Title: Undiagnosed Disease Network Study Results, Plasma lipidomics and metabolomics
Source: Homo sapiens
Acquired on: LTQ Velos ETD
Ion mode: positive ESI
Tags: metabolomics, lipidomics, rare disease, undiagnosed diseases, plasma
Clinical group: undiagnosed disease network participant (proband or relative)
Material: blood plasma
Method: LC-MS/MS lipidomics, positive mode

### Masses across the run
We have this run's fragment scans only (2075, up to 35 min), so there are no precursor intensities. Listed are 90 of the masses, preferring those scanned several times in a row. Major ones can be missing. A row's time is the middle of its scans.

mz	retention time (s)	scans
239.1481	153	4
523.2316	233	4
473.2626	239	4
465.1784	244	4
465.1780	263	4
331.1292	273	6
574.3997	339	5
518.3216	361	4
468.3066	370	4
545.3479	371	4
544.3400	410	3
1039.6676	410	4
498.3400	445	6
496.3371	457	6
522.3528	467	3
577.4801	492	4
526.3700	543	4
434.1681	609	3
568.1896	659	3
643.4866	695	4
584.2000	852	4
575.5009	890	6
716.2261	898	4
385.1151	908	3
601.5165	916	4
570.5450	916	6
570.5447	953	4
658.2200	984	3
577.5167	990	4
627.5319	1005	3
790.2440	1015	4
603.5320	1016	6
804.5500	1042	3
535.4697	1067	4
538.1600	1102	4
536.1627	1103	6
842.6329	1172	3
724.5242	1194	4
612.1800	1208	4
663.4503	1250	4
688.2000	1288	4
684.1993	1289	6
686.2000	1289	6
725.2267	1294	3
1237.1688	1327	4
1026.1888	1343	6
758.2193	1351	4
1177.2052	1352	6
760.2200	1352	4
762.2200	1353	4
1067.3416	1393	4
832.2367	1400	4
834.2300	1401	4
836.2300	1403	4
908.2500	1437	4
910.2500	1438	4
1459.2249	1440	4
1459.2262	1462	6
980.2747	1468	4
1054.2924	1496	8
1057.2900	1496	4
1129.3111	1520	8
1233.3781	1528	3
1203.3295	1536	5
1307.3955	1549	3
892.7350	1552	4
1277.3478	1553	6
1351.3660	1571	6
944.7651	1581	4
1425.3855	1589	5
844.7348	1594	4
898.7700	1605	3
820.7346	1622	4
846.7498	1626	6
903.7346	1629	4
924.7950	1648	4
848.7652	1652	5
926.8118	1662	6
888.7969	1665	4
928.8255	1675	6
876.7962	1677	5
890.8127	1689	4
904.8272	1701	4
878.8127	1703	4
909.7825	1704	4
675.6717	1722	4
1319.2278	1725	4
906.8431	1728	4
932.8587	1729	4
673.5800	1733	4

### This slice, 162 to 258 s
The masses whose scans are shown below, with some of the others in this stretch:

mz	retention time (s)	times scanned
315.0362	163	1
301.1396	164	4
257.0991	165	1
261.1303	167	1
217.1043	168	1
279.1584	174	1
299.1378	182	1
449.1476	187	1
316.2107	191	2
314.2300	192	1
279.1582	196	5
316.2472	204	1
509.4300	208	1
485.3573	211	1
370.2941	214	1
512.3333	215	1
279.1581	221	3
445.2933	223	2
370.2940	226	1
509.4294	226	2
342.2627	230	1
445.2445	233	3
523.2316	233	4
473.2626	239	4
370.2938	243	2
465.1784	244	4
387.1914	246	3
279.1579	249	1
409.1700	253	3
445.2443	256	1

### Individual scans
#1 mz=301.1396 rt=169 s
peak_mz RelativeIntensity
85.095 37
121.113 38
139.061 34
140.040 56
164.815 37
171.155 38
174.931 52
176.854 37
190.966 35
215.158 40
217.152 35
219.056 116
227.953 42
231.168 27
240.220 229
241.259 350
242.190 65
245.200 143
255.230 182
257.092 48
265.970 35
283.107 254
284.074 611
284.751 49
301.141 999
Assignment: Best ion formula, uncertain: C16H22NaO4+. A better scan would help confirm this. Much of the strong signal is not assigned to this ion.

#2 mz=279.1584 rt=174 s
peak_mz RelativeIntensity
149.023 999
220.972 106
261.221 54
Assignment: C16H23O4+; most likely C16H22O4 as [M+H]+. No structure assigned. Estimated probability 0.90. Likely class: Benzene and substituted derivatives.
Fragment ions:
- 149.023 C8H5O3+

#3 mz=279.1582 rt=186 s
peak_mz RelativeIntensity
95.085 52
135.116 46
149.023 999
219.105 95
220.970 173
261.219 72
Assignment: C16H23O4+; most likely C16H22O4 as [M+H]+. No structure assigned. Estimated probability 0.92. Likely class: Benzene and substituted derivatives.
Fragment ions:
- 149.023 C8H5O3+
- 135.116 C10H15+
- 95.085 C7H11+

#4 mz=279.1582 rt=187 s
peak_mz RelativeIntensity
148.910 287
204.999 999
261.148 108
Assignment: Best ion formula, uncertain: C16H23O4+. A better scan would help confirm this. Much of the strong signal is not assigned to this ion.

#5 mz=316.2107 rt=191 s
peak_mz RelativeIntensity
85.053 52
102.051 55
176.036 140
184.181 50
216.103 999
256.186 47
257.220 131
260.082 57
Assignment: The ion is C16H30NO5+. A better scan would help confirm this. Much of the strong signal is not assigned to this ion.

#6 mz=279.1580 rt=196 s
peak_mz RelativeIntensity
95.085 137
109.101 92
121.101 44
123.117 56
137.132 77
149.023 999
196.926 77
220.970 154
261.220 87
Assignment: C16H23O4+; most likely C16H22O4 as [M+H]+. No structure assigned. Estimated probability 0.94. Likely class: Benzene and substituted derivatives.
Fragment ions:
- 149.023 C8H5O3+
- 137.132 C10H17+
- 123.117 C9H15+
- 121.101 C9H13+
- 109.101 C8H13+
- 95.085 C7H11+

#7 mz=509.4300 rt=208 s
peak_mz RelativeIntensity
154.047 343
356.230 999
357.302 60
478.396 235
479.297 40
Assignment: Best ion formula, uncertain: C30H57N2O4+. A better scan would help confirm this. Much of the strong signal is not assigned to this ion.

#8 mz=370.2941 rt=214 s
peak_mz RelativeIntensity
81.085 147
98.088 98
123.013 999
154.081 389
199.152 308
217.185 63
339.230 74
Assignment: Best ion formula, uncertain: C21H40NO4+. A better scan would help confirm this. Much of the strong signal is not assigned to this ion.

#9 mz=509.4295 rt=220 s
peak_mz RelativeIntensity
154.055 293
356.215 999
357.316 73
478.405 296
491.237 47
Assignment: Best ion formula, uncertain: C30H57N2O4+. A better scan would help confirm this.

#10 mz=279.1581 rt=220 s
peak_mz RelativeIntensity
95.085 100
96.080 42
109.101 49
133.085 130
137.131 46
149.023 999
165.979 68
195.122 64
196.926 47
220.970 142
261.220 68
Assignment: C16H23O4+; most likely C16H22O4 as [M+H]+. No structure assigned. Estimated probability 0.89. Likely class: Benzene and substituted derivatives.
Fragment ions:
- 149.023 C8H5O3+
- 137.131 C10H17+
- 109.101 C8H13+
- 95.085 C7H11+

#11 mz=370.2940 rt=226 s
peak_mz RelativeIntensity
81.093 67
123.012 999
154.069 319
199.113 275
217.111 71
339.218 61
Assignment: Best ion formula, uncertain: C21H40NO4+. A better scan would help confirm this.

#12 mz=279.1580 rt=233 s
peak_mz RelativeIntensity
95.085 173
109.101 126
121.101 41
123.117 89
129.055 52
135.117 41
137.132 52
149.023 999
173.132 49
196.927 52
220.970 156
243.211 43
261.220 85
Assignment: C16H23O4+; most likely C16H22O4 as [M+H]+. No structure assigned. Estimated probability 0.93. Likely class: Benzene and substituted derivatives.
Fragment ions:
- 173.132 C13H17+
- 149.023 C8H5O3+
- 137.132 C10H17+
- 135.117 C10H15+
- 129.055 C6H9O3+
- 123.117 C9H15+
- 121.101 C9H13+
- 109.101 C8H13+
- 95.085 C7H11+

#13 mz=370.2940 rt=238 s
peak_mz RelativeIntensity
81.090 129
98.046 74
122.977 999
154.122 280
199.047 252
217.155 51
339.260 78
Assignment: Best ion formula, uncertain: C21H40NO4+. A better scan would help confirm this.

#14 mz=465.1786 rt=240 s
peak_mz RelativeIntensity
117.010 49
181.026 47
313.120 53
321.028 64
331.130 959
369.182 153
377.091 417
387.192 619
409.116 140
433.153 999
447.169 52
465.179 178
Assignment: Losses from the precursor: CH4O to 433.153, C4H8 to 409.116. Formula candidates: C20H35O8P2+, score 0.37. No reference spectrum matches.

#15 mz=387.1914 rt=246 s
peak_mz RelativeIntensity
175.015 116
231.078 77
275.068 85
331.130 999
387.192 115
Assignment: Losses from the precursor: C4H8 to 331.130. Formula candidates: C19H32O6P+, score 0.53; C24H28NaO3+, score 0.08. Top candidate: [M+H]+ of C19H31O6P. Under C19H32O6P+: fragment formulas: 331.130 C15H24O6P+, 275.068 C11H16O6P+, 231.078 C10H16O4P+, 175.015 C6H8O4P+. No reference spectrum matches.

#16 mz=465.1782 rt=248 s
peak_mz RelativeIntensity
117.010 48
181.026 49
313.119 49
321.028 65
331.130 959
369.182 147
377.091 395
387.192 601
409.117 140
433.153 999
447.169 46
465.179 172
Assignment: Losses from the precursor: CH4O to 433.153, C4H8 to 409.117. Formula candidates: C20H35O8P2+, score 0.56. Top candidate: [M+H]+ of C20H34O8P2. Under C20H35O8P2+: fragment formulas: 447.169 C20H33O7P2+, 433.153 C19H31O7P2+, 409.117 C16H27O8P2+, 377.091 C15H23O7P2+, 369.182 C19H30O5P+, 321.028 C11H15O7P2+, 313.119 C15H22O5P+, 181.026 C5H10O5P+. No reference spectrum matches.

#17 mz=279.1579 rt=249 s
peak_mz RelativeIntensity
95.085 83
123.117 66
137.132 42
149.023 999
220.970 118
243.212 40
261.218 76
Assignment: C16H23O4+; most likely C16H22O4 as [M+H]+. No structure assigned. Estimated probability 0.92. Likely class: Benzene and substituted derivatives.
Fragment ions:
- 149.023 C8H5O3+
- 137.132 C10H17+
- 123.117 C9H15+
- 95.085 C7H11+

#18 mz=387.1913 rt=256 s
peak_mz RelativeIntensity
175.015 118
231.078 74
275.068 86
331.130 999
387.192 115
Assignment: Losses from the precursor: C4H8 to 331.130. Formula candidates: C19H32O6P+, score 0.56; C24H28NaO3+, score 0.09. Top candidate: [M+H]+ of C19H31O6P. Under C19H32O6P+: peaks explained: 331.130 C15H24O6P+, 275.068 C11H16O6P+, 231.078 C10H16O4P+, 175.015 C6H8O4P+. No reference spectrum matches.

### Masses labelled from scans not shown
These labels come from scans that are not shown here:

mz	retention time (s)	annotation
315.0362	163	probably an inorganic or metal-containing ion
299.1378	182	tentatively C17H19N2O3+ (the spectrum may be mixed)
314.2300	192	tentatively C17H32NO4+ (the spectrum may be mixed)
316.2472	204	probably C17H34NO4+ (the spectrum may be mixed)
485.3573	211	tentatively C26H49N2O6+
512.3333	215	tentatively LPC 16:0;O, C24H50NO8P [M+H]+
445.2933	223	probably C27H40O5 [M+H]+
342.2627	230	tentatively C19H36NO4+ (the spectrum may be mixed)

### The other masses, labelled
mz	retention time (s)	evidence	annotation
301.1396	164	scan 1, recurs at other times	tentatively C16H22NaO4+ (the spectrum may be mixed) (perhaps background, or a peak's tail)
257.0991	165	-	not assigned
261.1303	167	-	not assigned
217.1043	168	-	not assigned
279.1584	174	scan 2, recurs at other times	probably C16H22O4 [M+H]+ (perhaps background, or a peak's tail)
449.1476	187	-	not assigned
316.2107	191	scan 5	probably C16H30NO5+ (the spectrum may be mixed)
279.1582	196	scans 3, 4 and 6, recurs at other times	probably C16H22O4 [M+H]+ (perhaps background, or a peak's tail)
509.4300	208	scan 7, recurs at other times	tentatively C30H57N2O4+ (the spectrum may be mixed) (perhaps background, or a peak's tail)
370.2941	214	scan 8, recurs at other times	tentatively C21H40NO4+ (the spectrum may be mixed) (perhaps background, or a peak's tail)
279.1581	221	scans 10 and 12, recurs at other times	probably C16H22O4 [M+H]+ (perhaps background, or a peak's tail)
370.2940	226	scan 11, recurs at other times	tentatively C21H40NO4+ (perhaps background, or a peak's tail)
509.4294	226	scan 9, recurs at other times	tentatively C30H57N2O4+ (perhaps background, or a peak's tail)
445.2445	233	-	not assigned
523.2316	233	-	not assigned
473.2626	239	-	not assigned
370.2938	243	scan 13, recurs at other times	tentatively C21H40NO4+ (perhaps background, or a peak's tail)
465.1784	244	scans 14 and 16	not assigned
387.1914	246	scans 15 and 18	not assigned
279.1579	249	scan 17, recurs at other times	probably C16H22O4 [M+H]+ (perhaps background, or a peak's tail)
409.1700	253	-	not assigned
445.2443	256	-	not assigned